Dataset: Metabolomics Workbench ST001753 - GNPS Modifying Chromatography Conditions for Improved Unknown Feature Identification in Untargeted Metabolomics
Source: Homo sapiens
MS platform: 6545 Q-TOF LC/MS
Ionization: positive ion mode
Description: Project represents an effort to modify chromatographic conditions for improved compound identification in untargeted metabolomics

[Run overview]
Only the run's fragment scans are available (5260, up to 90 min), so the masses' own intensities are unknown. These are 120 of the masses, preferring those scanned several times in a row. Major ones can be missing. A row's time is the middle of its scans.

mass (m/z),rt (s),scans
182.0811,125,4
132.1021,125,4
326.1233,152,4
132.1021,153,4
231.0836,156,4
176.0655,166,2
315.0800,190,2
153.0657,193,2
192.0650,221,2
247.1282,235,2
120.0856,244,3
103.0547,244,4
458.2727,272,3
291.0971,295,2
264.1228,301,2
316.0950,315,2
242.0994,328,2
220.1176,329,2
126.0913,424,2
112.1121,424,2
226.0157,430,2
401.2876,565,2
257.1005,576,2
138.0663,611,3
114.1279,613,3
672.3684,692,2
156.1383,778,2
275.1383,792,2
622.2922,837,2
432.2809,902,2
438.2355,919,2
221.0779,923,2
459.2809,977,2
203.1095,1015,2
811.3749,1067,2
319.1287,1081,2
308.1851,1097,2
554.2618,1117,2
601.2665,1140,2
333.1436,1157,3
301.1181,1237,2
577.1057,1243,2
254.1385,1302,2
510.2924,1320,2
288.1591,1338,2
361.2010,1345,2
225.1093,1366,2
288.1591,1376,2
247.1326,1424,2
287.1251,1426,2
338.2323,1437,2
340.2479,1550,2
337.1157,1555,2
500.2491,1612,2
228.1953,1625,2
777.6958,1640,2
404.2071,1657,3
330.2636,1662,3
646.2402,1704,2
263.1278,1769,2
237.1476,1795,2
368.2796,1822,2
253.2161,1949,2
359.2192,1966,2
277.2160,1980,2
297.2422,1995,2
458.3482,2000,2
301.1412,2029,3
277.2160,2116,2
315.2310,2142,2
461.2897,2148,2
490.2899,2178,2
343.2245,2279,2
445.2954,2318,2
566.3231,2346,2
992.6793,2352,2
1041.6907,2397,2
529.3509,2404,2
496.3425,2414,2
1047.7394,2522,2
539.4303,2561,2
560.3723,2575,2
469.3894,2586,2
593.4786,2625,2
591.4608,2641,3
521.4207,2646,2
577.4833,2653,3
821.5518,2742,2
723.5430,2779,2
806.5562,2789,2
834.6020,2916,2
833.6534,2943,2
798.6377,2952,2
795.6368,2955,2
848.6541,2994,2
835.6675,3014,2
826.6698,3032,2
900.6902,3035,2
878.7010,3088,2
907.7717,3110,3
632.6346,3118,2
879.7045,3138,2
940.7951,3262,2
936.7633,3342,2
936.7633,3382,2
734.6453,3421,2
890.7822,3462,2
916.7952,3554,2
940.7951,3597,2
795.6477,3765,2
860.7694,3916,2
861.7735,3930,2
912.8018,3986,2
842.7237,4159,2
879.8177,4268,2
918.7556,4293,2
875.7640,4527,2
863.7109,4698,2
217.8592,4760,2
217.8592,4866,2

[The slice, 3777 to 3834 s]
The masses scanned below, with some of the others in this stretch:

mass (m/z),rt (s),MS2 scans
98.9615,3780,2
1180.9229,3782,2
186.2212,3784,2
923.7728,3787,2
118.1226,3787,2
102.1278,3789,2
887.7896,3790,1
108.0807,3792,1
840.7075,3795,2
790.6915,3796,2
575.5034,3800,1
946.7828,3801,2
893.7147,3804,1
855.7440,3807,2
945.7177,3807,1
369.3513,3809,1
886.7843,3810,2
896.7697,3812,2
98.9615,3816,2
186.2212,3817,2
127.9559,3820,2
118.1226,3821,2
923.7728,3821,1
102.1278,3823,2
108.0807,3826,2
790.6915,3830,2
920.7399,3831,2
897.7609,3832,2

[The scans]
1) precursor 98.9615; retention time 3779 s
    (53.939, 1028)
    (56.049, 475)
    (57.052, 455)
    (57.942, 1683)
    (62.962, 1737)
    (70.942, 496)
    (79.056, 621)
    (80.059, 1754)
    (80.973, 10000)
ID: Likely inorganic or metal-containing ion.

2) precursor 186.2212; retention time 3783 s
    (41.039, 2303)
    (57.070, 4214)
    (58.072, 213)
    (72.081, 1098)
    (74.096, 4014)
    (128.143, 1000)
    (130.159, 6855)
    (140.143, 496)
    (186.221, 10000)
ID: Ion formula C12H28N+; adduct and structure open.
Peaks:
  41.039 = C3H5+
  57.070 = C4H9+ (C8H19N lost)
  72.081 = C4H10N+ (C8H18 lost)
  74.096 = C4H12N+ (C8H16 lost)
  128.143 = C8H18N+ (C4H10 lost)
  130.159 = C8H20N+ (C4H8 lost)
  186.221 = C12H28N+ (precursor)

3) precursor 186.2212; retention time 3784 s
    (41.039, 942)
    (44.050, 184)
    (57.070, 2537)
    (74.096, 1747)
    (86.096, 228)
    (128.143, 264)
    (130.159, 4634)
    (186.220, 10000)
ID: [M+H]+, C12H27N, CCCCN(CCCC)CCCC, Tributylamine [level 2] No standard was run, so an isomer is possible.
Peaks:
  57.070 = C4H9+ (*CCCC)
  74.096 = C4H12N+ (C8H16 lost)
  86.096 = C5H12N+ (C7H16 lost)
  128.143 = C8H18N+ (*N(CCCC)CCCC)
  130.159 = C8H20N+ (*N(CCCC)CCCC)
  186.220 = C12H28N+ (precursor)

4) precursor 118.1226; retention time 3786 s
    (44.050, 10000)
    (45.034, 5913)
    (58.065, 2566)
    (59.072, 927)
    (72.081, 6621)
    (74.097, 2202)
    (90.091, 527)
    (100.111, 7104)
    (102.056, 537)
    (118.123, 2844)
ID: Putatively N,N-Diethylethanolamine (C6H15NO, [M+H]+): CCN(CC)CCO.
Peaks:
  44.050 = C2H6N+ (C4H10O lost)
  45.034 = C2H5O+ (C4H11N lost)
  58.065 = C3H8N+ (C3H8O lost)
  72.081 = C4H10N+ (C2H6O lost)
  74.097 = C4H12N+ (C2H4O lost)
  100.111 = C6H14N+ (H2O lost)
  118.123 = C6H16NO+ (precursor)

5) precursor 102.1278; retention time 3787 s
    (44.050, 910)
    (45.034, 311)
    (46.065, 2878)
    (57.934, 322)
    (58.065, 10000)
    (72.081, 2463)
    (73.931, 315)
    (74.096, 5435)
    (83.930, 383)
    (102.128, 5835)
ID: Tentatively Triethylamine, CCN(CC)CC or a related isomer (C6H15N, [M+H]+).
Structure candidates for C6H15N [M+H]+, most likely first:
  Triethylamine, CCN(CC)CC, p=47%
  something else, p=53%
Peaks:
  44.050 = C2H6N+ (C4H10 lost)
  46.065 = C2H8N+ (C4H8 lost)
  58.065 = C3H8N+ (C3H8 lost)
  72.081 = C4H10N+ (C2H6 lost)
  74.096 = C4H12N+ (C2H4 lost)
  102.128 = C6H16N+ (precursor)

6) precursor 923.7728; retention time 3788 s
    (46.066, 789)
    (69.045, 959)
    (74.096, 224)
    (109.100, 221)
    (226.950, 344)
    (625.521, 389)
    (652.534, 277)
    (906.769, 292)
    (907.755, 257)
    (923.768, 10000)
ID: Small ions: 74.096 C4H12N+, 69.045 C3H5N2+, 46.066 C2H8N+.

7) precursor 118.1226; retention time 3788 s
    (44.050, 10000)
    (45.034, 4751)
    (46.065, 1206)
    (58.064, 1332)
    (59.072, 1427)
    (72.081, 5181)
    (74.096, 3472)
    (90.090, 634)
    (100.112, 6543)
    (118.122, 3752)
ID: Level 2: N,N-Diethylethanolamine | C6H15NO | [M+H]+ | C(C)N(CC)CCO. Belongs to Organonitrogen compounds.
Peaks:
  44.050 = C2H6N+ (C4H10O lost)
  45.034 = C2H5O+ (C4H11N lost)
  46.065 = C2H8N+ (C4H8O lost)
  58.064 = C3H8N+ (C3H8O lost)
  72.081 = C4H10N+ (C2H6O lost)
  74.096 = C4H12N+ (C2H4O lost)
  100.112 = C6H14N+ (H2O lost)
  118.122 = C6H16NO+ (precursor)

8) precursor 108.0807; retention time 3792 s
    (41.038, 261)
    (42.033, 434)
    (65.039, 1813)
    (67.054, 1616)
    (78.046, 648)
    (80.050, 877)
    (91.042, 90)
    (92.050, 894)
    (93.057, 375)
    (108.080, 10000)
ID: Ion formula C7H10N+; adduct and structure open. Likely class: Pyridines and derivatives.
Peaks:
  41.038 = C3H5+ (C4H5N lost)
  42.033 = C2H4N+ (C5H6 lost)
  65.039 = C5H5+ (C2H5N lost)
  67.054 = C5H7+ (C2H3N lost)
  78.046 = C6H6+•
  80.050 = C5H6N+ (C2H4 lost)
  93.057 = C6H7N+•
  108.080 = C7H10N+ (precursor)

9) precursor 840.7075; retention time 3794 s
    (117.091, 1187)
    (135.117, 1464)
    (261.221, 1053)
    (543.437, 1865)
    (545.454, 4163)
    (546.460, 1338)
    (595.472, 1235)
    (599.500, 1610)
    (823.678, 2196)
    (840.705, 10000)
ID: [M+NH4]+ of TG 50:6, C53H90O6 (rule-based lipid annotation).
Peaks:
  117.091 = C6H13O2+
  135.117 = C10H15+
  261.221 = C18H29O+
  545.454 = C35H61O4+
  595.472 = C39H63O4+
  599.500 = C39H67O4+
  823.678 = C53H91O6+ (NH3 lost)
  840.705 = C53H94NO6+ (precursor)

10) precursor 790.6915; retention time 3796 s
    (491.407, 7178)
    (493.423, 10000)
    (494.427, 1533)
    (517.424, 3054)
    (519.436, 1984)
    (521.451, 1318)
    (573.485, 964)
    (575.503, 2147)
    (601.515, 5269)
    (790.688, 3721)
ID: [M+NH4]+ of TG 46:3, C49H88O6 (rule-based lipid annotation).
Peaks:
  491.407 = C31H55O4+
  493.423 = C31H57O4+
  517.424 = C33H57O4+
  573.485 = C37H65O4+
  575.503 = C37H67O4+
  601.515 = C39H69O4+ (C10H23NO2 lost)
  790.688 = C49H92NO6+ (precursor)

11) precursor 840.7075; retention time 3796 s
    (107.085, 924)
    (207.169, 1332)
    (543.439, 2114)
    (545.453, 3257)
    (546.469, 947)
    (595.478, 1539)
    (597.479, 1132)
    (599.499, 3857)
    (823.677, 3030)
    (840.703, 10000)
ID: Ion formula C53H94NO6+; adduct and structure open. Likely class: Glycerolipids.
Peaks:
  107.085 = C8H11+
  543.439 = C35H59O4+
  545.453 = C35H61O4+
  546.469 = C31H64NO6+
  595.478 = C35H65NO6+•
  823.677 = C53H91O6+ (NH3 lost)
  840.703 = C53H94NO6+ (precursor)

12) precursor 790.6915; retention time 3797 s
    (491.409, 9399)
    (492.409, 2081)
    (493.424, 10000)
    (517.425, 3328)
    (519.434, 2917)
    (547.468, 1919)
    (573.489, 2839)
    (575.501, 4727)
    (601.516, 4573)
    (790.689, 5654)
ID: [M+NH4]+ of TG 46:3, C49H88O6 (rule-based lipid annotation).
Peaks:
  491.409 = C31H55O4+
  493.424 = C31H57O4+
  517.425 = C33H57O4+
  547.468 = C35H63O4+
  573.489 = C37H65O4+
  575.501 = C37H67O4+
  601.516 = C39H69O4+ (C10H23NO2 lost)
  790.689 = C49H92NO6+ (precursor)

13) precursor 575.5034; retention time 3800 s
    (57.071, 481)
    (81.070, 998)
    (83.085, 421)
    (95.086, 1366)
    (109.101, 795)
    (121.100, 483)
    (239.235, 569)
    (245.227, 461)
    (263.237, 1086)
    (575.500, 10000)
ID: Tentative composition C37H67O4+.
Peaks:
  81.070 = C6H9+
  83.085 = C6H11+
  95.086 = C7H11+
  109.101 = C8H13+
  245.227 = C18H29+
  263.237 = C18H31O+
  575.500 = C37H67O4+ (precursor)

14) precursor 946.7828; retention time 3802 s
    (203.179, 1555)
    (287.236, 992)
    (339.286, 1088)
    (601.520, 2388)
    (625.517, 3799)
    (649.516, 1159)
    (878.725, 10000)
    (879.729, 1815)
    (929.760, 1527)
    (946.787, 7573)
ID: Ion formula C61H104NO6+; adduct and structure open. Likely class: Glycerolipids.
Peaks:
  203.179 = C15H23+
  287.236 = C20H31O+
  625.517 = C41H69O4+
  649.516 = C43H69O4+
  878.725 = C56H96NO6+ (C5H8 lost)
  929.760 = C61H101O6+ (NH3 lost)
  946.787 = C61H104NO6+ (precursor)

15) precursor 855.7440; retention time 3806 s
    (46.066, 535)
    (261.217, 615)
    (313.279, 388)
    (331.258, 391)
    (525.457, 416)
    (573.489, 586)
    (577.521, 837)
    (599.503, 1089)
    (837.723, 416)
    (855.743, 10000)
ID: Ion C55H99O6+, likely [M+H]+ of C55H98O6; structure open.

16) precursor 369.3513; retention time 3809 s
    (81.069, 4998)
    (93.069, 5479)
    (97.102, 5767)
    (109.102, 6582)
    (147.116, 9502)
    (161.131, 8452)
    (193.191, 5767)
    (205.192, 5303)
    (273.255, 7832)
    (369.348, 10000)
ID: Small ions: 147.116 C11H15+, 93.069 C7H9+, 81.069 C6H9+.

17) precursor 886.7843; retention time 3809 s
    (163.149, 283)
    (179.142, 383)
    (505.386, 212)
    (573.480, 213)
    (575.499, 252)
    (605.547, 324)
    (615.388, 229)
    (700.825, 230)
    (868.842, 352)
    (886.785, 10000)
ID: Ion formula C56H104NO6+; adduct and structure open.

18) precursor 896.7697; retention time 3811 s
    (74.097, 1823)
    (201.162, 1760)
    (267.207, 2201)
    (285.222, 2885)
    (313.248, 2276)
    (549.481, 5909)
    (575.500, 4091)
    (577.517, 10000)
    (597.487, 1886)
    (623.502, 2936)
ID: Ion formula C57H102NO6+; adduct and structure open.

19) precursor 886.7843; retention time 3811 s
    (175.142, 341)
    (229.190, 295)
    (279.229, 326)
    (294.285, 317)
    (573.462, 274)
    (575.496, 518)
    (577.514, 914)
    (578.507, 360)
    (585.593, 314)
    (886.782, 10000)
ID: Tentative composition C56H104NO6+.

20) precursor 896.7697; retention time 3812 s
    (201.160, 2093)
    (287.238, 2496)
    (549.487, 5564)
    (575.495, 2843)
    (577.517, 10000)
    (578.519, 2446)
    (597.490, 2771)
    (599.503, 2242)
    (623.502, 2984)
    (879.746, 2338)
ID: Level 3: TG 54:6 | C57H98O6 | [M+NH4]+.
Peaks:
  549.487 = C35H65O4+
  577.517 = C37H69O4+
  599.503 = C39H67O4+
  623.502 = C41H67O4+
  879.746 = C57H99O6+ (NH3 lost)

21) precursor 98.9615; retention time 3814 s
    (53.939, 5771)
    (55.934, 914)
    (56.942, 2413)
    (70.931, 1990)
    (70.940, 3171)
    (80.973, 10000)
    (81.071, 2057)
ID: Likely inorganic or metal-containing ion.

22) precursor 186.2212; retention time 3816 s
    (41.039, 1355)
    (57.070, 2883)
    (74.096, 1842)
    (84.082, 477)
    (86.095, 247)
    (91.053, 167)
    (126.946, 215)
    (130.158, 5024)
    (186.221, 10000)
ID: Ion formula C12H28N+; adduct and structure open.
Peaks:
  41.039 = C3H5+
  57.070 = C4H9+ (C8H19N lost)
  74.096 = C4H12N+ (C8H16 lost)
  130.158 = C8H20N+ (C4H8 lost)
  186.221 = C12H28N+ (precursor)

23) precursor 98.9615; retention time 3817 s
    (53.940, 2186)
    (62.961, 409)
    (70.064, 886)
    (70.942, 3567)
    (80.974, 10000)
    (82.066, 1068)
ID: Likely inorganic or metal-containing ion.

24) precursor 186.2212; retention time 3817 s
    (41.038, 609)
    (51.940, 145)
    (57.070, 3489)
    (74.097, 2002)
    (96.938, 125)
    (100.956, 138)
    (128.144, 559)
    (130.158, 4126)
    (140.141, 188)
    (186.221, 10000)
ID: Ion formula C12H28N+; adduct and structure open.
Peaks:
  41.038 = C3H5+
  57.070 = C4H9+ (C8H19N lost)
  74.097 = C4H12N+ (C8H16 lost)
  128.144 = C8H18N+ (C4H10 lost)
  130.158 = C8H20N+ (C4H8 lost)
  186.221 = C12H28N+ (precursor)

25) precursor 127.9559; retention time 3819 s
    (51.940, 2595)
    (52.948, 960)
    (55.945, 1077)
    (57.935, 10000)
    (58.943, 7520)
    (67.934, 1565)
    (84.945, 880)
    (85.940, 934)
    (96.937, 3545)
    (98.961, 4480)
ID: Likely inorganic or metal-containing ion.

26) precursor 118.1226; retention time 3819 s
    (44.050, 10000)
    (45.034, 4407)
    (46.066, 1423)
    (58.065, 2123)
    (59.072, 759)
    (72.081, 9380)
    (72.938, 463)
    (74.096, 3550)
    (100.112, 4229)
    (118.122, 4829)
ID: Putatively N,N-Diethylethanolamine (C6H15NO, [M+H]+): CCN(CC)CCO.
Peaks:
  44.050 = C2H6N+ (C4H10O lost)
  45.034 = C2H5O+ (C4H11N lost)
  46.066 = C2H8N+ (C4H8O lost)
  58.065 = C3H8N+ (C3H8O lost)
  72.081 = C4H10N+ (C2H6O lost)
  74.096 = C4H12N+ (C2H4O lost)
  100.112 = C6H14N+ (H2O lost)
  118.122 = C6H16NO+ (precursor)

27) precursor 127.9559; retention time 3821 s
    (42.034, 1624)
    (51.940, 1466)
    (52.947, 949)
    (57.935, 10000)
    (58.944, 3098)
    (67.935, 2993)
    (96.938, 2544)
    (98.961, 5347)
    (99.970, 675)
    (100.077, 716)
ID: Likely inorganic or metal-containing ion.

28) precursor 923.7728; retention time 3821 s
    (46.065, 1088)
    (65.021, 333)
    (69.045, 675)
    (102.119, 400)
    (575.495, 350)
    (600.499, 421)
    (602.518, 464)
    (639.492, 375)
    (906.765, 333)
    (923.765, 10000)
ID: Small ions: 69.045 C3H5N2+, 46.065 C2H8N+.

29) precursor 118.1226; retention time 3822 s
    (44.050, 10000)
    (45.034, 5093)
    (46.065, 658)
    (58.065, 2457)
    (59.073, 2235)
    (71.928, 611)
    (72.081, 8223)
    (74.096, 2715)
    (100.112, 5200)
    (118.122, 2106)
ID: [M+H]+ of N,N-Diethylethanolamine (C6H15NO); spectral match. C(CO)N(CC)CC Stereochemistry is not determined.
Peaks:
  44.050 = C2H6N+ (C4H10O lost)
  45.034 = C2H5O+ (C4H11N lost)
  46.065 = C2H8N+ (C4H8O lost)
  58.065 = C3H8N+ (C3H8O lost)
  72.081 = C4H10N+ (C2H6O lost)
  74.096 = C4H12N+ (C2H4O lost)
  100.112 = C6H14N+ (H2O lost)
  118.122 = C6H16NO+ (precursor)

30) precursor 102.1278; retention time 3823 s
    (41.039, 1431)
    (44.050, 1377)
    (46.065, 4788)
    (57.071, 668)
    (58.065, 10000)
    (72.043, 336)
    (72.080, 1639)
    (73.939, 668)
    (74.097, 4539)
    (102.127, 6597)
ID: Tentatively Triethylamine, CCN(CC)CC or a related isomer (C6H15N, [M+H]+). Likely class: Organonitrogen compounds.
Structure candidates for C6H15N [M+H]+, most likely first:
  Triethylamine, CCN(CC)CC, p=48%
  something else, p=52%
Peaks:
  41.039 = C3H5+
  44.050 = C2H6N+ (C4H10 lost)
  46.065 = C2H8N+ (C4H8 lost)
  57.071 = C4H9+ (C2H7N lost)
  58.065 = C3H8N+ (C3H8 lost)
  72.080 = C4H10N+ (C2H6 lost)
  74.097 = C4H12N+ (C2H4 lost)
  102.127 = C6H16N+ (precursor)

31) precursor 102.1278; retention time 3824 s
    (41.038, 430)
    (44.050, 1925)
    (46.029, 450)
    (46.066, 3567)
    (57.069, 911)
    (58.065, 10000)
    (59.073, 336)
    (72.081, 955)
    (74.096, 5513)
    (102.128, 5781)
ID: Tentatively Triethylamine, CCN(CC)CC or a related isomer (C6H15N, [M+H]+). Likely class: Organonitrogen compounds.
Structure candidates for C6H15N [M+H]+, most likely first:
  Triethylamine, CCN(CC)CC, p=48%
  something else, p=52%
Peaks:
  41.038 = C3H5+
  44.050 = C2H6N+ (C4H10 lost)
  46.066 = C2H8N+ (C4H8 lost)
  57.069 = C4H9+ (C2H7N lost)
  58.065 = C3H8N+ (C3H8 lost)
  72.081 = C4H10N+ (C2H6 lost)
  74.096 = C4H12N+ (C2H4 lost)
  102.128 = C6H16N+ (precursor)

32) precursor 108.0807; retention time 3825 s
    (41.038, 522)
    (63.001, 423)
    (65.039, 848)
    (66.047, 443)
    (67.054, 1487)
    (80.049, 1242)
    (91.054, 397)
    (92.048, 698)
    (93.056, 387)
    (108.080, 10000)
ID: Tentative: 2,6-Dimethylpyridine (C7H9N, [M+H]+), Cc1cccc(C)n1, or a close isomer. Class: Organoheterocyclic compounds > Pyridines and derivatives.
Peaks:
  41.038 = C3H5+ (C4H5N lost)
  65.039 = C5H5+ (C2H5N lost)
  67.054 = C5H7+ (C2H3N lost)
  80.049 = C5H6N+ (C2H4 lost)
  108.080 = C7H10N+ (precursor)

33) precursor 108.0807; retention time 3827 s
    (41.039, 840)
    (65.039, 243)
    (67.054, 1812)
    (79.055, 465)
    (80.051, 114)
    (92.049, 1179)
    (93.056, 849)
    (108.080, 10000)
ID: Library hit: 2,6-Dimethylpyridine; C7H9N; [M+H]+; Cc1cccc(C)n1. Ambiguous: 3,5-Dimethylpyridine (Cc1cncc(C)c1) fits too.
Peaks:
  41.039 = C3H5+ (C4H5N lost)
  65.039 = C5H5+ (C2H5N lost)
  67.054 = C5H7+ (C2H3N lost)
  92.049 = C6H6N+ (CH4 lost)
  93.056 = C6H7N+•
  108.080 = C7H10N+ (precursor)

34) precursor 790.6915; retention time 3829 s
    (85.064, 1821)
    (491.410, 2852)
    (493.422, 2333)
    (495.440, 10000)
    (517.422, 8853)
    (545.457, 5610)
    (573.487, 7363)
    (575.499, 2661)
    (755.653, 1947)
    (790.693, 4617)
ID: Lipid: TG 46:3 (C49H88O6, [M+NH4]+).
Peaks:
  85.064 = C5H9O+
  491.410 = C31H55O4+
  493.422 = C31H57O4+
  495.440 = C31H59O4+
  517.422 = C33H57O4+
  545.457 = C35H61O4+
  573.487 = C37H65O4+
  755.653 = C49H87O5+ (H2O + NH3 lost)
  790.693 = C49H92NO6+ (precursor)

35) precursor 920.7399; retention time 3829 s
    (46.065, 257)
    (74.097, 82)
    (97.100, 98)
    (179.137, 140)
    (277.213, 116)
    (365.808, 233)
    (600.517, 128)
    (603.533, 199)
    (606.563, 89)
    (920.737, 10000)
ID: Small ions: 97.100 C7H13+, 46.065 C2H8N+.

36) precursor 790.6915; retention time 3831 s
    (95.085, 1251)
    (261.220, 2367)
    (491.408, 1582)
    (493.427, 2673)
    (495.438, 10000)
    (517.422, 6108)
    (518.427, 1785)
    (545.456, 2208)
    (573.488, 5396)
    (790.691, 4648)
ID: Level 3: TG 46:3 | C49H88O6 | [M+NH4]+. Sum composition; the individual chains are not resolved.
Peaks:
  95.085 = C7H11+
  261.220 = C18H29O+
  491.408 = C31H55O4+
  495.438 = C31H59O4+
  517.422 = C33H57O4+
  545.456 = C35H61O4+
  573.488 = C37H65O4+
  790.691 = C49H92NO6+ (precursor)

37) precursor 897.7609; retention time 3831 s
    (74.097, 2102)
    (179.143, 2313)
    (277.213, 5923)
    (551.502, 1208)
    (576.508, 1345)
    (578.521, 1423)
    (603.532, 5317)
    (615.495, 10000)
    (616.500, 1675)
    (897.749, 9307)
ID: Small ions: 74.097 C4H12N+.

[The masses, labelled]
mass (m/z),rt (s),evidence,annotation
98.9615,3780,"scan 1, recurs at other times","probably an inorganic or metal-containing ion (perhaps background, or a peak's tail)"
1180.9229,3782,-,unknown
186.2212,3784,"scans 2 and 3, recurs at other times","putatively Tributylamine, C12H27N [M+H]+, usually a lab contaminant (perhaps background, or a peak's tail)"
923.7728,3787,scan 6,unknown
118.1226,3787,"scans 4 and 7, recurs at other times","putatively N,N-Diethylethanolamine, C6H15NO [M+H]+, usually a lab contaminant (perhaps background, or a peak's tail)"
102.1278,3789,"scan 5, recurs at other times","tentatively Triethylamine or an isomer, C6H15N [M+H]+, usually a lab contaminant (perhaps background, or a peak's tail)"
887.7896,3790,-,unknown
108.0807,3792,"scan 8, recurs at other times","C7H10N+ (perhaps background, or a peak's tail)"
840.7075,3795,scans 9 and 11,"TG 50:6, C53H90O6 [M+NH4]+"
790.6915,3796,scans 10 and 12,"TG 46:3, C49H88O6 [M+NH4]+"
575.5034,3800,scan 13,tentatively C37H67O4+
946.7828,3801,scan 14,C61H104NO6+
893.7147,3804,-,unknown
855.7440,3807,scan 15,probably C55H98O6 [M+H]+
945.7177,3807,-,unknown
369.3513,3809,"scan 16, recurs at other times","unknown (perhaps background, or a peak's tail)"
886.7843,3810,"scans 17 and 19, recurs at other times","probably C56H104NO6+ (perhaps background, or a peak's tail)"
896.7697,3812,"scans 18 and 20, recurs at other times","TG 54:6, C57H98O6 [M+NH4]+ (perhaps background, or a peak's tail)"
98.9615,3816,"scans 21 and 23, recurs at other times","probably an inorganic or metal-containing ion (perhaps background, or a peak's tail)"
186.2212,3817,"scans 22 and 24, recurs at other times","C12H28N+ (perhaps background, or a peak's tail)"
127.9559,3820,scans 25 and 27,probably an inorganic or metal-containing ion
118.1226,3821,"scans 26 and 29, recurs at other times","putatively N,N-Diethylethanolamine, C6H15NO [M+H]+, usually a lab contaminant (perhaps background, or a peak's tail)"
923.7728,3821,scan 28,unknown
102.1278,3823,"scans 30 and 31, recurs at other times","tentatively Triethylamine or an isomer, C6H15N [M+H]+, usually a lab contaminant (perhaps background, or a peak's tail)"
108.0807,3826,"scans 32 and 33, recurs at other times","putatively 2,6-Dimethylpyridine or an isomer, C7H9N [M+H]+, usually a lab contaminant (perhaps background, or a peak's tail)"
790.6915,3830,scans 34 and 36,"TG 46:3, C49H88O6 [M+NH4]+"
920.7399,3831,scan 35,unknown
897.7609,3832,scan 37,unknown